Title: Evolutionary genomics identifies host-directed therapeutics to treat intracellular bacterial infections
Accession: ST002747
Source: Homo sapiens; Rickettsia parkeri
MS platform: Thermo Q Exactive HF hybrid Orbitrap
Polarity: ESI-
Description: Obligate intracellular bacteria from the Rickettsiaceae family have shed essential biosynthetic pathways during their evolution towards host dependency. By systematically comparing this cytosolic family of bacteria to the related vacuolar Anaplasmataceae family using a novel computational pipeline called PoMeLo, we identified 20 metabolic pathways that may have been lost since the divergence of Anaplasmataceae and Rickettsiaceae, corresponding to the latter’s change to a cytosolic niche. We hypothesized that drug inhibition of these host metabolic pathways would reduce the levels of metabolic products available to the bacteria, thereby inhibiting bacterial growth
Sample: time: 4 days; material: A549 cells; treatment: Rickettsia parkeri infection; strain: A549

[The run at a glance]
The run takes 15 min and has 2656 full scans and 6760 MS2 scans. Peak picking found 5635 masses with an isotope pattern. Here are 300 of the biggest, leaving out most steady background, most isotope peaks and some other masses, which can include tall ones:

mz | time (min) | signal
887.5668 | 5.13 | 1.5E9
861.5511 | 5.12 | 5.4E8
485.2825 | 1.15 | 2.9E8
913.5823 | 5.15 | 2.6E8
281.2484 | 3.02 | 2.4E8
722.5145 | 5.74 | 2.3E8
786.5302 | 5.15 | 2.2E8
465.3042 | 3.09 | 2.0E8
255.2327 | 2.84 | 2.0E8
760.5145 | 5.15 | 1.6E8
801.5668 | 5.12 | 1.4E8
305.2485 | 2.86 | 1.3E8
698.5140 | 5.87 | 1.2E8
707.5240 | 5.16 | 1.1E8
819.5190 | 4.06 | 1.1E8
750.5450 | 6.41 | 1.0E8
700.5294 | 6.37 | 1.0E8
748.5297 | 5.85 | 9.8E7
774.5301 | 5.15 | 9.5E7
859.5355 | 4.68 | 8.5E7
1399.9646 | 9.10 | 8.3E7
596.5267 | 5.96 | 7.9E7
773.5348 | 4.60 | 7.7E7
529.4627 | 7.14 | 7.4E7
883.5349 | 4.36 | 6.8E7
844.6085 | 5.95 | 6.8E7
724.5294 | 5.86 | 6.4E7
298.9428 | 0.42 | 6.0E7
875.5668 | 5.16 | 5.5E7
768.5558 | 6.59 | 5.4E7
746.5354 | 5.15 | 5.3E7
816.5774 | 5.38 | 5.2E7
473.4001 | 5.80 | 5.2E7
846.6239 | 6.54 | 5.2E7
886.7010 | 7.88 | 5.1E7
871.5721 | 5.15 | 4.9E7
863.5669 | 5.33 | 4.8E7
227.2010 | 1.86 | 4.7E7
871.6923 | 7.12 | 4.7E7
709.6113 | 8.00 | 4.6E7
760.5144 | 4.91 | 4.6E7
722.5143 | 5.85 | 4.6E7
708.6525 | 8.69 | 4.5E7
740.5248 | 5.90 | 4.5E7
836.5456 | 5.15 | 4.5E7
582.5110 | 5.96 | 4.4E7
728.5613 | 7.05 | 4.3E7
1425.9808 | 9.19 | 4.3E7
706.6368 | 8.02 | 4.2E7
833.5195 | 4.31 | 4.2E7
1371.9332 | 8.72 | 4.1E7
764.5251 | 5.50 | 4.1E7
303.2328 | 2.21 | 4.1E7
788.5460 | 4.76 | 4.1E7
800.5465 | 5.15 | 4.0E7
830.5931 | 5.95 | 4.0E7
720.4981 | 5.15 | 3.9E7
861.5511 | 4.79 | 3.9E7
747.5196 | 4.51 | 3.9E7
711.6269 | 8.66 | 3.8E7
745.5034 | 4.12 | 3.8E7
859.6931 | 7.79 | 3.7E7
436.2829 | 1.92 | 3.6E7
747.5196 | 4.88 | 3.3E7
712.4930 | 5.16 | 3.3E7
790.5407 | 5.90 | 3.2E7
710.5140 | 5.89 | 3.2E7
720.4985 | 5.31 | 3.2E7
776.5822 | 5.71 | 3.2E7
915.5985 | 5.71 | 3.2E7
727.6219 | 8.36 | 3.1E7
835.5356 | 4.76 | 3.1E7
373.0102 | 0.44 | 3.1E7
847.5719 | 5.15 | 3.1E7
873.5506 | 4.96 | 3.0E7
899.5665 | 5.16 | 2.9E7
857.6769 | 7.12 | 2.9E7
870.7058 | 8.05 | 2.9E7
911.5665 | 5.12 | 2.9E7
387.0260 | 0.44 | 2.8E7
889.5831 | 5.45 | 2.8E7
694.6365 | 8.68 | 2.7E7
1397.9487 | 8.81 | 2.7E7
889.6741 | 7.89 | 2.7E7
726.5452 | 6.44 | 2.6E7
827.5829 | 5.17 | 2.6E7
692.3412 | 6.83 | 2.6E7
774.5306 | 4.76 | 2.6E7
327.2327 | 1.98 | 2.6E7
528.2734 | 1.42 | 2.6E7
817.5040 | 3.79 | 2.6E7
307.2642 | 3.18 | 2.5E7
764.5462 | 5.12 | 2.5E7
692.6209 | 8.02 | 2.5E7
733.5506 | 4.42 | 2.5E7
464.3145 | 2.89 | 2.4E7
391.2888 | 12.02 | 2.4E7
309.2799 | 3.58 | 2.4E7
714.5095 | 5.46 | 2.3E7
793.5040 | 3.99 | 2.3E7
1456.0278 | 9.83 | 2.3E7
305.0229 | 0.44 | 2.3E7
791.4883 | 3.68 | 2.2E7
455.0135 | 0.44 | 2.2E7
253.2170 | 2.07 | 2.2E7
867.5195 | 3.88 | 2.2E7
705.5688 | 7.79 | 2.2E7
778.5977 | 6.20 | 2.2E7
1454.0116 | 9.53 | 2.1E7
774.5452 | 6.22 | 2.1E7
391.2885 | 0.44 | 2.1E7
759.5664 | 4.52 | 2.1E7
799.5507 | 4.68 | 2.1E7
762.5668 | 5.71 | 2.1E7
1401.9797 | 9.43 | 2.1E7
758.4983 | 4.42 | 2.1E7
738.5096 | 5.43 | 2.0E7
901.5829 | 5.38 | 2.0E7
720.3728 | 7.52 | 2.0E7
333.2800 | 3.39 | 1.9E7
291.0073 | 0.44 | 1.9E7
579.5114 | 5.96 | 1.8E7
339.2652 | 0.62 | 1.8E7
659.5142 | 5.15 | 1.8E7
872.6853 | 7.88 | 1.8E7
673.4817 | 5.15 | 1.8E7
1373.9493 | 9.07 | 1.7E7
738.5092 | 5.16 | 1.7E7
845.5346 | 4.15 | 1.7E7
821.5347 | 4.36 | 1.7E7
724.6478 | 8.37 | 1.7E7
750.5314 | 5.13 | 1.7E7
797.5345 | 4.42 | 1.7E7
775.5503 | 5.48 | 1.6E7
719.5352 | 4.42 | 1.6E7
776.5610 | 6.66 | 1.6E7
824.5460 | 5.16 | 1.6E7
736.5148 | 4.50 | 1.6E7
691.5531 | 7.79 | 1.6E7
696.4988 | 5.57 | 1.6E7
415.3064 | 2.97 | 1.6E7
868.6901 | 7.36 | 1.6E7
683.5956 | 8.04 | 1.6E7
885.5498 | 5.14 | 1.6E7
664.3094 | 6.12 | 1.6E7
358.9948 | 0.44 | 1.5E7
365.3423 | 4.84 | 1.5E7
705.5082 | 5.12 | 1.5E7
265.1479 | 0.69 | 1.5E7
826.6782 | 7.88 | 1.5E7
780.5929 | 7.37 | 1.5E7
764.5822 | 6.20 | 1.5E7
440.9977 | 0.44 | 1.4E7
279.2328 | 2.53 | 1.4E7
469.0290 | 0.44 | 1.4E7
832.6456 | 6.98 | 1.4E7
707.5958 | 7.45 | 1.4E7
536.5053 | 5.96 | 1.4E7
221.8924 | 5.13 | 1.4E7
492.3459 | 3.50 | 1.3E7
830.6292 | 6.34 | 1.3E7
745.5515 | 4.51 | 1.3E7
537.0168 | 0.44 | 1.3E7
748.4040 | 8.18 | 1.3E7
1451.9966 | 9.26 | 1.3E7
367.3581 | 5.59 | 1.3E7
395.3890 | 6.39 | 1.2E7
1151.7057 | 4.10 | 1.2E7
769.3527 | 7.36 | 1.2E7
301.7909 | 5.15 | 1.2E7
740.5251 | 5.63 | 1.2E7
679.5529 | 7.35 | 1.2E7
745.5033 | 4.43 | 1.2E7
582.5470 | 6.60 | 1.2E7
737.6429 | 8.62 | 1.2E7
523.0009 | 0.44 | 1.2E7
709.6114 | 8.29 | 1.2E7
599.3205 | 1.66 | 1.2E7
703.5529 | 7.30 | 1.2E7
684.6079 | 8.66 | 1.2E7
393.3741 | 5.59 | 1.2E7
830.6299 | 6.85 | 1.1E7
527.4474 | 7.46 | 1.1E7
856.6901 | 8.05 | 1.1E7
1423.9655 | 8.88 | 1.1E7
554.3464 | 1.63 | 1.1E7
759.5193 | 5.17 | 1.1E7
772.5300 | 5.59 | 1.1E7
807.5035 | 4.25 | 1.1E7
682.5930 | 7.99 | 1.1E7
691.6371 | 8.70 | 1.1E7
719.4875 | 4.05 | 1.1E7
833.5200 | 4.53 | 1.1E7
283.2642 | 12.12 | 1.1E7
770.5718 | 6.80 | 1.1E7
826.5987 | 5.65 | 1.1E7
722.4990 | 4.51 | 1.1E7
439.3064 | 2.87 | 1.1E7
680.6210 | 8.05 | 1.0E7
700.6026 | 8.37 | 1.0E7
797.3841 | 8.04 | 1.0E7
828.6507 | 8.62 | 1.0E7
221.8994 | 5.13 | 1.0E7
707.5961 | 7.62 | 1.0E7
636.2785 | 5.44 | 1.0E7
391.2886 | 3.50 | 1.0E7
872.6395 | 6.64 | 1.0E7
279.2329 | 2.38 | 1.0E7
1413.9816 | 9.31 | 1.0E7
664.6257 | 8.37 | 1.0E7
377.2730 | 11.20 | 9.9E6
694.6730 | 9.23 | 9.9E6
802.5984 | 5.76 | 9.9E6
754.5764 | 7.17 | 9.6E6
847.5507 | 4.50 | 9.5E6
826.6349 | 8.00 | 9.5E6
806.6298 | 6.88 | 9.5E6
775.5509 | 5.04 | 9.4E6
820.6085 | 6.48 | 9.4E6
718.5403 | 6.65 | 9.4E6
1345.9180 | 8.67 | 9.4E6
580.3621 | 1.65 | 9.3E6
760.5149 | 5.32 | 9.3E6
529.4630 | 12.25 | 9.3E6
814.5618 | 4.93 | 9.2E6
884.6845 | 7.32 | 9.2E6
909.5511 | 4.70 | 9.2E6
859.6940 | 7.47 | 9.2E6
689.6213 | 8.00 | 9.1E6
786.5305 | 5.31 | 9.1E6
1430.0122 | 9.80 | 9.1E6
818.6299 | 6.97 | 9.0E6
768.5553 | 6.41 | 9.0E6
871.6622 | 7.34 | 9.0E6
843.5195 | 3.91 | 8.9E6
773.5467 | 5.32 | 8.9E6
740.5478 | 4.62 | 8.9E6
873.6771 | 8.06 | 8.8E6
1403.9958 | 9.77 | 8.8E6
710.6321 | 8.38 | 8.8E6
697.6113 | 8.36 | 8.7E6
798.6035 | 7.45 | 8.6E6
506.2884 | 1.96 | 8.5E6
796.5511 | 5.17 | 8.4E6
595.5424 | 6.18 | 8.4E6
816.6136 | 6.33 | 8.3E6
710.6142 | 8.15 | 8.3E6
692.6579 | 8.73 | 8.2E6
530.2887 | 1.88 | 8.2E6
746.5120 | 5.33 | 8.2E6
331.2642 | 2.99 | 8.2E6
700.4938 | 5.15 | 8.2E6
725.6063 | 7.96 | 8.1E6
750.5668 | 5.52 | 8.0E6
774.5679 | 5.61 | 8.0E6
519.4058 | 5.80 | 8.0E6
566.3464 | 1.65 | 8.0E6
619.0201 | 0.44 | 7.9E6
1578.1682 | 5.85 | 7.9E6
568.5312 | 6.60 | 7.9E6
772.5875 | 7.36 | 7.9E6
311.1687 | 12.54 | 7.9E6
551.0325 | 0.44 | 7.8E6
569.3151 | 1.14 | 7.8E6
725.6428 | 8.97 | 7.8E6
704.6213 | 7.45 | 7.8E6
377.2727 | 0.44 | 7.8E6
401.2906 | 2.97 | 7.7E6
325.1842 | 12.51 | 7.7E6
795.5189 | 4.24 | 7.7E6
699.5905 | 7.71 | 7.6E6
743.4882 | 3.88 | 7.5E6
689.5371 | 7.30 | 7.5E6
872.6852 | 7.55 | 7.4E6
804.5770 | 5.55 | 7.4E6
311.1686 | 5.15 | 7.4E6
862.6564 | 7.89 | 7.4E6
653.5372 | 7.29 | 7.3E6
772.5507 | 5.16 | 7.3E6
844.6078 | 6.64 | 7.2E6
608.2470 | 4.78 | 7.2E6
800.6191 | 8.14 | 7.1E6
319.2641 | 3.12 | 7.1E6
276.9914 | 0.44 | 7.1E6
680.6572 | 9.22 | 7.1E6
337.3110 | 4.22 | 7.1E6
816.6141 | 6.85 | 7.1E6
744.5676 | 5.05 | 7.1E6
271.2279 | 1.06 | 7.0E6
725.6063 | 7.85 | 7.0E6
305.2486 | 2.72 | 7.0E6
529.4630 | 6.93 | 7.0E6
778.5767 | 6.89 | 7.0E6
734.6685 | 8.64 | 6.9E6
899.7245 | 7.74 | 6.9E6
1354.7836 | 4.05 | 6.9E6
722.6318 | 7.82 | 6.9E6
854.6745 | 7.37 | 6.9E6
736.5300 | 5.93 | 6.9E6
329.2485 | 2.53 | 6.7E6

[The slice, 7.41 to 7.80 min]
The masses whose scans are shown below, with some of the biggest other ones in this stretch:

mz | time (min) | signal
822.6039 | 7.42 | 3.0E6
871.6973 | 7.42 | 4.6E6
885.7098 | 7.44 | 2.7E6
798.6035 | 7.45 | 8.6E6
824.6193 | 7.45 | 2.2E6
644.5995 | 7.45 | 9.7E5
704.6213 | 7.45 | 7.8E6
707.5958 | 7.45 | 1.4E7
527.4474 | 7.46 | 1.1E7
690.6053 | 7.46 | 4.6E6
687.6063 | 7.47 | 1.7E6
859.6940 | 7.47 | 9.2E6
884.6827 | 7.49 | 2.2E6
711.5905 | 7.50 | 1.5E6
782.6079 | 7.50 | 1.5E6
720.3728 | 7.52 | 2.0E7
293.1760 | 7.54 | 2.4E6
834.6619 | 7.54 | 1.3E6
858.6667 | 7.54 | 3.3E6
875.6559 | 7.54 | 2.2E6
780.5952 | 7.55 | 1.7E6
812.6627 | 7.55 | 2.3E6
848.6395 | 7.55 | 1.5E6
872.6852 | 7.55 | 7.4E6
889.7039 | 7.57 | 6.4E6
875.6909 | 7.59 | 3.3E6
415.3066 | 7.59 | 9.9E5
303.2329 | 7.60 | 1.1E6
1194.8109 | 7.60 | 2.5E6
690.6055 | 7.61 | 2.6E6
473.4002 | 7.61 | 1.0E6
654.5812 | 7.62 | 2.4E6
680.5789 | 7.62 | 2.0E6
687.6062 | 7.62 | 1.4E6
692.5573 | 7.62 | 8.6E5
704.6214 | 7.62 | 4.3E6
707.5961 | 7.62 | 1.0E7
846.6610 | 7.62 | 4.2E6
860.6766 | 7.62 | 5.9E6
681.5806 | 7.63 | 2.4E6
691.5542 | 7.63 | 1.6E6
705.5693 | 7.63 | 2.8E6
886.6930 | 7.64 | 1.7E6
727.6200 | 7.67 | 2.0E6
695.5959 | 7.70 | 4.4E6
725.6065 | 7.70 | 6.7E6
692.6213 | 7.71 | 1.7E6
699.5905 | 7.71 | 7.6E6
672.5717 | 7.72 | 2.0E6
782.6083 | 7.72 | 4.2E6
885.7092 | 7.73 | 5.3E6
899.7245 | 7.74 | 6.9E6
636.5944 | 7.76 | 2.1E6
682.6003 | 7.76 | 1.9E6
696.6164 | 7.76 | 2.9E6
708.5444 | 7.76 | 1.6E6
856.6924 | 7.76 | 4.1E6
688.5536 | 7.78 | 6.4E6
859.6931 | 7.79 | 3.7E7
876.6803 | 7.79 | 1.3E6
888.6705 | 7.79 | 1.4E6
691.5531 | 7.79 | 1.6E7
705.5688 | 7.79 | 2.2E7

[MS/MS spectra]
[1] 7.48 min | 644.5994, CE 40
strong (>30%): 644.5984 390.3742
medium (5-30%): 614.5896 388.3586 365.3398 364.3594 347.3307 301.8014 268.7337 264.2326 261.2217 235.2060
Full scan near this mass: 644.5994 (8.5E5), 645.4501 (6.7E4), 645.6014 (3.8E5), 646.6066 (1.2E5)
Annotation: Tentatively the lipid Cer 42:3;O2 (C42H79NO3, [M-H]-). Estimated probability 0.64.
Peak formulas, by exact mass: 235.2060 C16H27O-; 261.2217 C18H29O-; 264.2326 C17H30NO-; 347.3307 C24H43O-; 388.3586 C26H46NO-; 390.3742 C26H48NO-; 644.5984 precursor

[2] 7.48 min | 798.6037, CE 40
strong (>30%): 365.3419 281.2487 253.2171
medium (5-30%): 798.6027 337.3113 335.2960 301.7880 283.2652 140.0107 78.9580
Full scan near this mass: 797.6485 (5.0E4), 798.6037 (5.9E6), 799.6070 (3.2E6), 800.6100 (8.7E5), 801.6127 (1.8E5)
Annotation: phosphatidylethanolamine; PE 40:2; C45H86NO8P; [M-H]-.
Peak formulas, by exact mass: 78.9580 O3P-; 140.0107 C2H7NO4P-; 253.2171 C16H29O2-; 281.2487 C18H33O2-; 335.2960 C22H39O2-; 337.3113 C22H41O2-; 365.3419 C24H45O2-; 798.6027 precursor

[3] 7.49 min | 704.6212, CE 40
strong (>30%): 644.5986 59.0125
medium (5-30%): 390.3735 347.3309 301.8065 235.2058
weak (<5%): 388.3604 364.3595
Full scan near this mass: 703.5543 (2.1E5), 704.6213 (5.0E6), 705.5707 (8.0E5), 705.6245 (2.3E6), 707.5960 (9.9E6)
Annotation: Appears at about the same time as scan 1, and together they fit one molecule, C42H79NO3, as [M-H]- there and [M+CH3COO]- here. The ion is then C44H82NO5-.
Peak formulas, by exact mass: 235.2058 C16H27O-; 347.3309 C24H43O-; 390.3735 C26H48NO-; 644.5986 C42H78NO3-

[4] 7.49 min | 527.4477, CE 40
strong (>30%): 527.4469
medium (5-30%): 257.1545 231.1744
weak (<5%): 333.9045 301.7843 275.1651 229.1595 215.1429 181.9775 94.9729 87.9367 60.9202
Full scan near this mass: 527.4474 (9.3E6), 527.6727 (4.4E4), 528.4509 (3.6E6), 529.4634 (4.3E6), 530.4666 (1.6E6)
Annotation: C35H59O3-; most likely C35H60O3 as [M-H]-. No structure assigned. Estimated probability 0.98.
Chance of each structure for C35H60O3 [M-H]-: CCCCCCCCCCCCCCCCCCOC(=O)C=Cc1cc(C(C)(C)C)c(O)c(C(C)(C)C)c1 23%; CCCCCCCCCCCCCCCCCCOC(=O)C=Cc1cc(C(C)(C)C)cc(C(C)(C)C)c1O 8%; octadecyl 2-(3,5-ditert-butyl-2-hydroxyphenyl)prop-2-enoate, C=C(C(=O)OCCCCCCCCCCCCCCCCCC)c1cc(C(C)(C)C)cc(C(C)(C)C)c1O 3%; other 66%
Peak formulas, by exact mass: 215.1429 C15H19O-; 229.1595 C16H21O-; 231.1744 C16H23O-; 257.1545 C17H21O2-; 275.1651 C17H23O3-; 527.4469 precursor

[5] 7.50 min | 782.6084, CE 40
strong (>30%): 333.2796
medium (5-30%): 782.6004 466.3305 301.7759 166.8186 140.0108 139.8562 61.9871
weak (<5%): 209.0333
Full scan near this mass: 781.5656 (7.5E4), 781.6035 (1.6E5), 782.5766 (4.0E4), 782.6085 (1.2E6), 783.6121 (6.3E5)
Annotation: The ion is C45H85NO7P-. Estimated probability 1.00.
Peak formulas, by exact mass: 140.0108 C2H7NO4P-; 333.2796 C22H37O2-; 466.3305 C23H49NO6P-; 782.6004 precursor

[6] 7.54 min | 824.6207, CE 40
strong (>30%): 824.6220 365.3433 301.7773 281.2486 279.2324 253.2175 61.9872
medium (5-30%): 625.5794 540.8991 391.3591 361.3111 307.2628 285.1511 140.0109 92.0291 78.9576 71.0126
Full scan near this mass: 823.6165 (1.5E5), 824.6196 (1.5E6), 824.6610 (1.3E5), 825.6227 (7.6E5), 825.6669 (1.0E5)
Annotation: phosphatidylethanolamine; PE 42:3; C47H88NO8P; [M-H]-. Sum composition; the individual chains are not resolved.
Peak formulas, by exact mass: 140.0109 C2H7NO4P-; 253.2175 C16H29O2-; 279.2324 C18H31O2-; 281.2486 C18H33O2-; 307.2628 C20H35O2-; 361.3111 C24H41O2-; 625.5794 C42H75NO2-•; 824.6220 precursor

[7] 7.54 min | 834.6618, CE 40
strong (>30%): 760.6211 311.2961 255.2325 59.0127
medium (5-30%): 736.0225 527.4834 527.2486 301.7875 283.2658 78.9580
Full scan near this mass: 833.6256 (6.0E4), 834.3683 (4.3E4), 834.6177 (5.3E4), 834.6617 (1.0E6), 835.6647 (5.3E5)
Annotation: Lipid PC O-36:0 (C44H90NO7P, [M+CH3COO]-); chains and positions are not fixed. Estimated probability 0.96.
Peak formulas, by exact mass: 78.9580 O3P-; 255.2325 C16H31O2-; 760.6211 C43H87NO7P-

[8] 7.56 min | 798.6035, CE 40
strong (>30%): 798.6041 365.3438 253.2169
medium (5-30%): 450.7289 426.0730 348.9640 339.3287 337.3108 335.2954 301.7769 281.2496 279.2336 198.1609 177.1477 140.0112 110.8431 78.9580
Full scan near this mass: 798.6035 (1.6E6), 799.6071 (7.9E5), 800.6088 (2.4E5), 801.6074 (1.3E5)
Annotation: Lipid: PE 16:1_24:1 (C45H86NO8P, [M-H]-). Chain lengths come from the fragments; sn-positions and double-bond positions are open.
Peak formulas, by exact mass: 78.9580 O3P-; 140.0112 C2H7NO4P-; 253.2169 C16H29O2-; 335.2954 C22H39O2-; 337.3108 C22H41O2-; 798.6041 precursor

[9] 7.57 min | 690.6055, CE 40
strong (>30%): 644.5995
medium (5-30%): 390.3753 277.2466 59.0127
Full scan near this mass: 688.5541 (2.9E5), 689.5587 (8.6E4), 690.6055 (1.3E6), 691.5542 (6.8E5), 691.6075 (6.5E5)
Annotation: The ion is C43H80NO5-. Estimated probability 0.94.
Peak formulas, by exact mass: 644.5995 C42H78NO3-

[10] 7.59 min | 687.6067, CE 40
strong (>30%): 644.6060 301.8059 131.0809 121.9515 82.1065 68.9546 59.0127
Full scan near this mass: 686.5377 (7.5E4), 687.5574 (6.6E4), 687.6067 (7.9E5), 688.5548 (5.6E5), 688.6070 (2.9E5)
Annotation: Likely inorganic or metal-containing ion. A better scan would help confirm this. Estimated probability 0.78.

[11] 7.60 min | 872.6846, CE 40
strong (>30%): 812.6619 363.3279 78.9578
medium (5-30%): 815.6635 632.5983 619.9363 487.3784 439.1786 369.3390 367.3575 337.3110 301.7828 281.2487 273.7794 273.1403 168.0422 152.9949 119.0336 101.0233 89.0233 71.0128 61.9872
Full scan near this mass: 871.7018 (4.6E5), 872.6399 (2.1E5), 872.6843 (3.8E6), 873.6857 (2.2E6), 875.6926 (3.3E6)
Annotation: The ion is C49H94NO11-. Estimated probability 0.97.
Peak formulas, by exact mass: 71.0128 C3H3O2-; 89.0233 C3H5O3-; 101.0233 C4H5O3-; 168.0422 C8H8O4-•; 281.2487 C18H33O2-; 337.3110 C22H41O2-; 367.3575 C24H47O2-; 632.5983 C41H78NO3-; 812.6619 C47H90NO9-

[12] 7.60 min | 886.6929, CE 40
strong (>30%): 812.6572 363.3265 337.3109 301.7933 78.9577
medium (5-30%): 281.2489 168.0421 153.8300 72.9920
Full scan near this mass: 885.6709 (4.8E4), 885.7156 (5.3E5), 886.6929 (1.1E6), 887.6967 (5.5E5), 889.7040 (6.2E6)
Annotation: The ion is C50H97NO9P-.

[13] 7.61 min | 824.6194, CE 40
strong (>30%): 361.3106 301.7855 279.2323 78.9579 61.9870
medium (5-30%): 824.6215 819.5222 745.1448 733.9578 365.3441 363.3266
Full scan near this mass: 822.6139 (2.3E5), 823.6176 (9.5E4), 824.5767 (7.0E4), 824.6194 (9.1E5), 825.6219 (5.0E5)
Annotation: Ion formula probably C47H87NO8P-. Estimated probability 0.83. Class: Glycerophospholipids. A better scan would help confirm this.
Peak formulas, by exact mass: 78.9579 O3P-; 279.2323 C18H31O2-; 361.3106 C24H41O2-; 363.3266 C24H43O2-; 824.6215 precursor

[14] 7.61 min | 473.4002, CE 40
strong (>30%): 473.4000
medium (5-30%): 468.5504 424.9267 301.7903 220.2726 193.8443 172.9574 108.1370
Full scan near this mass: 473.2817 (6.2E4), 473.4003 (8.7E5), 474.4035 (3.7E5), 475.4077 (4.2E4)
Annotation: Ion formula probably C31H53O3-. A better scan would help confirm this.

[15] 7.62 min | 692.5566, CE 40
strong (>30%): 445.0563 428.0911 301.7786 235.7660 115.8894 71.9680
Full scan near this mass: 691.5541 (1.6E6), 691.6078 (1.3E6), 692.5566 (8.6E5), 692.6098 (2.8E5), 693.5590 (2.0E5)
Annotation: Likely inorganic or metal-containing ion. Estimated probability 0.65.

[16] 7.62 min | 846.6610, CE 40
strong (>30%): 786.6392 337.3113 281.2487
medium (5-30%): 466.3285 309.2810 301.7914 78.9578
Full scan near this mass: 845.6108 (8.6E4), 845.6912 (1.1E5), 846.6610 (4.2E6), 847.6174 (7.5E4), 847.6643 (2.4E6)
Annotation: Tentatively the lipid PC O-38:1 (C46H92NO7P, [M+HCOO]-). Estimated probability 0.63.
Peak formulas, by exact mass: 281.2487 C18H33O2-; 337.3113 C22H41O2-; 466.3285 C23H49NO6P-; 786.6392 C45H89NO7P-

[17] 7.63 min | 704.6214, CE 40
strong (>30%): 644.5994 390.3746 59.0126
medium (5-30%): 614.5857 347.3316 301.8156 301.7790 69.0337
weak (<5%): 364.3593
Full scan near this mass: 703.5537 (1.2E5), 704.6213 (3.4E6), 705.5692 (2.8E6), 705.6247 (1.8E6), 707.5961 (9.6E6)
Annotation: Comes out with scan 9, and together they fit one molecule, C42H79NO3, as [M+HCOO]- there and [M+CH3COO]- here. So this ion is probably C44H82NO5-.
Peak formulas, by exact mass: 69.0337 C4H5O-; 347.3316 C24H43O-; 390.3746 C26H48NO-; 614.5857 C41H76NO2-; 644.5994 C42H78NO3-

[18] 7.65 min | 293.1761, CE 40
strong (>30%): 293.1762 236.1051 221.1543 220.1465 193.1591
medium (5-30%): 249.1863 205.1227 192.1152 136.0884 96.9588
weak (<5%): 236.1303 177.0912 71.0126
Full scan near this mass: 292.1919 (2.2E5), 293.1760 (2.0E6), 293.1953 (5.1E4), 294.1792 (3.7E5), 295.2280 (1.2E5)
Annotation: Level 4: C17H25O4-.
Peak formulas, by exact mass: 136.0884 C9H12O-•; 177.0912 C11H13O2-; 192.1152 C12H16O2-•; 193.1591 C13H21O-; 205.1227 C13H17O2-; 220.1465 C14H20O2-•; 221.1543 C14H21O2-; 236.1051 C13H16O4-•; 249.1863 C16H25O2-; 293.1762 precursor

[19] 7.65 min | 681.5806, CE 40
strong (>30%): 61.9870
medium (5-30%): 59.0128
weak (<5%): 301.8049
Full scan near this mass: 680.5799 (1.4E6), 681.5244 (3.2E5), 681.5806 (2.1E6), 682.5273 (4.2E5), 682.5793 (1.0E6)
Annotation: Likely inorganic or metal-containing ion. A better scan would help confirm this. Estimated probability 0.78.

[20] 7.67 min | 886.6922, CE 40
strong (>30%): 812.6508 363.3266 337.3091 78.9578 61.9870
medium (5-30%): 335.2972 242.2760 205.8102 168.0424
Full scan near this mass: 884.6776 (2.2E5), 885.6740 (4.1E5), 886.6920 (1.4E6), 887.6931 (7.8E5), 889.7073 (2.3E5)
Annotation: The ion is C50H97NO9P-.

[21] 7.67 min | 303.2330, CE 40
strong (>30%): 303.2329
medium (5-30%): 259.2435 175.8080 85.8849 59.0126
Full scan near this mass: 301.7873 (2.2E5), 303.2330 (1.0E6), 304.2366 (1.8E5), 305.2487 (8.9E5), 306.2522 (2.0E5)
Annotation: C20H31O2-; most likely C20H32O2 as [M-H]-. No structure assigned.

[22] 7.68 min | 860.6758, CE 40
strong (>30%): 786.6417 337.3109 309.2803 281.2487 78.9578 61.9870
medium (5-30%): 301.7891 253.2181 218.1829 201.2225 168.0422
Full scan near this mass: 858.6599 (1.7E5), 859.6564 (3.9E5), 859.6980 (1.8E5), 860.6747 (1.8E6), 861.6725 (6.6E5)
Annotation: Comes out with scan 16, and together they fit one molecule, C46H92NO7P, as [M+HCOO]- there and [M+CH3COO]- here. So this ion is probably C48H95NO9P-.

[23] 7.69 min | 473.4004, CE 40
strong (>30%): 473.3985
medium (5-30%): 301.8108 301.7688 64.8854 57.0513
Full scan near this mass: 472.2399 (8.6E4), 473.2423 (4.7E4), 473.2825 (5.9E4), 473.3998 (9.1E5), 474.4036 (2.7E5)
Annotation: Ion formula probably C31H53O3-.

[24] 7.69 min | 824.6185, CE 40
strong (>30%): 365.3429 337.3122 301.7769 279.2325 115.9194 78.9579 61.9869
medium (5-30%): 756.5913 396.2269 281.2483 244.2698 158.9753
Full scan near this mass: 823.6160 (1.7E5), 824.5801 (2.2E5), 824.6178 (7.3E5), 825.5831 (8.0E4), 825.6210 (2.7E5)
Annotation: Ion formula probably C47H87NO8P-.

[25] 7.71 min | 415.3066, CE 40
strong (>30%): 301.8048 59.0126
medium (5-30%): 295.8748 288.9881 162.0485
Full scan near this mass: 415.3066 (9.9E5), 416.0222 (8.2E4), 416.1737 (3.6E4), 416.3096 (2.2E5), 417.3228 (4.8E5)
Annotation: Ion formula probably C23H43O6-.

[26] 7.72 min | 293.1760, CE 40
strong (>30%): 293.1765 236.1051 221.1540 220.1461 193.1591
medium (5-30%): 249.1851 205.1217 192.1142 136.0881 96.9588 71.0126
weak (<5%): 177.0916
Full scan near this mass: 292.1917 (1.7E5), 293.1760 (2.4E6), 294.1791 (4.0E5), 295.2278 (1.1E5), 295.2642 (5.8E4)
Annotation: The ion is best explained as C17H25O4-.
Peak formulas, by exact mass: 136.0881 C9H12O-•; 177.0916 C11H13O2-; 193.1591 C13H21O-; 220.1461 C14H20O2-•; 221.1540 C14H21O2-; 236.1051 C13H16O4-•; 249.1851 C16H25O2-; 293.1765 precursor

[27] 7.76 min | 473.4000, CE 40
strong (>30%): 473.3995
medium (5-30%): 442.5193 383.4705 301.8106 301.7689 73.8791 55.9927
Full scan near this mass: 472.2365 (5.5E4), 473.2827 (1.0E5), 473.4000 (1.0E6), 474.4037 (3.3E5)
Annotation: Ion formula probably C31H53O3-. A better scan would help confirm this.

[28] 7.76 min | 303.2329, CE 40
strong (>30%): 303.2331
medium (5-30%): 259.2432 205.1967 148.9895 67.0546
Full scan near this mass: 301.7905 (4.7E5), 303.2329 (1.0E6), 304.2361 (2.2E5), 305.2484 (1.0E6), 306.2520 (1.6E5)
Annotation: C20H31O2-; most likely C20H32O2 as [M-H]-. No structure assigned. Estimated probability 0.92. Class: Fatty Acyls.
Peak formulas, by exact mass: 67.0546 C5H7-; 205.1967 C15H25-; 259.2432 C19H31-; 303.2331 precursor

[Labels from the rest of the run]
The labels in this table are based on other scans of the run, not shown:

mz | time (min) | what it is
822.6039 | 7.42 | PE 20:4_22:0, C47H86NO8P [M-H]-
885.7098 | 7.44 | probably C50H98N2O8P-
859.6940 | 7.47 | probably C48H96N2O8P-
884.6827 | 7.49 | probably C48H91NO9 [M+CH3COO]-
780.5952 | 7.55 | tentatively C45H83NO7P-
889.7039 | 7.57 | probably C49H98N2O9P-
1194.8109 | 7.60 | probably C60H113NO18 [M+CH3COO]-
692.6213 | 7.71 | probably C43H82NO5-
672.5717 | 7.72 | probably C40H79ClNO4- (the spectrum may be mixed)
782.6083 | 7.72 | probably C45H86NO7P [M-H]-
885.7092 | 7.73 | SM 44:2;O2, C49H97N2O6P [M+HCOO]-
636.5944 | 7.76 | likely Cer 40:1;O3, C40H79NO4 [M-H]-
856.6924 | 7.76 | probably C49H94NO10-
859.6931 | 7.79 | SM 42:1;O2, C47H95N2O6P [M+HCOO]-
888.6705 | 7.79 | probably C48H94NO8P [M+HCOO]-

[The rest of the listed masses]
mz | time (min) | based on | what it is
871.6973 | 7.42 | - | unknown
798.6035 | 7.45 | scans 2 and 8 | PE 40:2, C45H86NO8P [M-H]-
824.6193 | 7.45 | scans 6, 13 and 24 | PE 42:3, C47H88NO8P [M-H]-
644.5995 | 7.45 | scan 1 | tentatively Cer 42:3;O2, C42H79NO3 [M-H]-
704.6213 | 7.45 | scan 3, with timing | probably [M+CH3COO]- of the molecule that gives 644.5995 (tentatively Cer 42:3;O2)
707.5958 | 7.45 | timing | probably [M+NO3]- of the molecule that gives 644.5995 (tentatively Cer 42:3;O2)
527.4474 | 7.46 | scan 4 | probably C35H60O3 [M-H]-
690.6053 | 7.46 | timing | probably [M+HCOO]- of the molecule that gives 644.5995 (tentatively Cer 42:3;O2)
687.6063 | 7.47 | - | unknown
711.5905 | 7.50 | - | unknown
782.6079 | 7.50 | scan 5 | C45H85NO7P-
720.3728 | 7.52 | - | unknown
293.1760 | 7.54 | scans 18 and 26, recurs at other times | C17H25O4- (perhaps background, or a peak's tail)
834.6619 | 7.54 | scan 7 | PC O-36:0, C44H90NO7P [M+CH3COO]-
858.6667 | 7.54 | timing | probably [M+HCOO]- of the molecule that gives 872.6852 (C47H91NO9)
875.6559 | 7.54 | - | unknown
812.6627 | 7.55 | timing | probably [M-H]- of the molecule that gives 872.6852 (C47H91NO9)
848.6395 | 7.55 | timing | probably [M+Cl]- of the molecule that gives 872.6852 (C47H91NO9)
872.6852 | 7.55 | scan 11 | C49H94NO11-, which with 812.6627, 858.6667 and 848.6395 fits [M+CH3COO]- of C47H91NO9
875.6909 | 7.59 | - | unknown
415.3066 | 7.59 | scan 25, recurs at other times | tentatively C23H43O6- (perhaps background, or a peak's tail)
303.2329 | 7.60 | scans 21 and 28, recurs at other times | probably C20H32O2 [M-H]- (perhaps background, or a peak's tail)
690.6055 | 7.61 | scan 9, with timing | probably [M+HCOO]- of the molecule that gives 704.6214 (C42H79NO3)
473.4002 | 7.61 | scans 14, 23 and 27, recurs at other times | tentatively C31H53O3- (perhaps background, or a peak's tail)
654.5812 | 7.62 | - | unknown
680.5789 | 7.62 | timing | probably [M+Cl]- of the molecule that gives 704.6214 (C42H79NO3)
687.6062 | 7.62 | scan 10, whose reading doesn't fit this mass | unknown
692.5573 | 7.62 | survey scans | probably an isotope peak of 691.5542
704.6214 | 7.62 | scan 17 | C44H82NO5-, which with 690.6055, 680.5789 and 707.5961 fits [M+CH3COO]- of C42H79NO3
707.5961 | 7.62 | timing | probably [M+NO3]- of the molecule that gives 704.6214 (C42H79NO3)
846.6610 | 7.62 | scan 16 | tentatively PC O-38:1, C46H92NO7P [M+HCOO]-
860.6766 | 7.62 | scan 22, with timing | probably [M+CH3COO]- of the molecule that gives 846.6610 (tentatively PC O-38:1)
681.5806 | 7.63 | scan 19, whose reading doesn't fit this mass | unknown
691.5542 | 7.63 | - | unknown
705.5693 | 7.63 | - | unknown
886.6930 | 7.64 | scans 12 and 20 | probably C50H97NO9P-
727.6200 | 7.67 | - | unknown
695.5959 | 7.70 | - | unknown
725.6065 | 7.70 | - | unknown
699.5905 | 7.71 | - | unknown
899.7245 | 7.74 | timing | probably [M+CH3COO]- of the molecule that gives 885.7092 (SM 44:2;O2)
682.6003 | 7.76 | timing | probably [M+HCOO]- of the molecule that gives 636.5944 (likely Cer 40:1;O3)
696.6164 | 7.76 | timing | probably [M+CH3COO]- of the molecule that gives 636.5944 (likely Cer 40:1;O3)
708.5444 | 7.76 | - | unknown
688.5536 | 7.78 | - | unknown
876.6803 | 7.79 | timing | probably [M+NO3]- of the molecule that gives 859.6931 (SM 42:1;O2)
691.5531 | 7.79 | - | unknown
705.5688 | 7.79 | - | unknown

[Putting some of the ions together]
- At 7.45 min, 4 masses probably come from one molecule, tentatively Cer 42:3;O2 (C42H79NO3): 644.5995 [M-H]-, 690.6053 [M+HCOO]-, 704.6213 [M+CH3COO]- and 707.5958 [M+NO3]-.
- At 7.55 min, 4 masses probably come from one molecule, C47H91NO9: 872.6852 [M+CH3COO]-, 812.6627 [M-H]-, 858.6667 [M+HCOO]- and 848.6395 [M+Cl]-.
- At 7.62 min, 2 masses probably come from one molecule, tentatively PC O-38:1 (C46H92NO7P): 846.6610 [M+HCOO]- and 860.6766 [M+CH3COO]-.
- At 7.62 min, 4 masses probably come from one molecule, C42H79NO3: 704.6214 [M+CH3COO]-, 690.6055 [M+HCOO]-, 680.5789 [M+Cl]- and 707.5961 [M+NO3]-.
- At 7.73 min, 2 masses probably come from one molecule, SM 44:2;O2 (C49H97N2O6P): 885.7092 [M+HCOO]- and 899.7245 [M+CH3COO]-.
- At 7.76 min, 3 masses probably come from one molecule, likely Cer 40:1;O3 (C40H79NO4): 636.5944 [M-H]-, 682.6003 [M+HCOO]- and 696.6164 [M+CH3COO]-.
- At 7.79 min, 2 masses probably come from one molecule, SM 42:1;O2 (C47H95N2O6P): 859.6931 [M+HCOO]- and 876.6803 [M+NO3]-.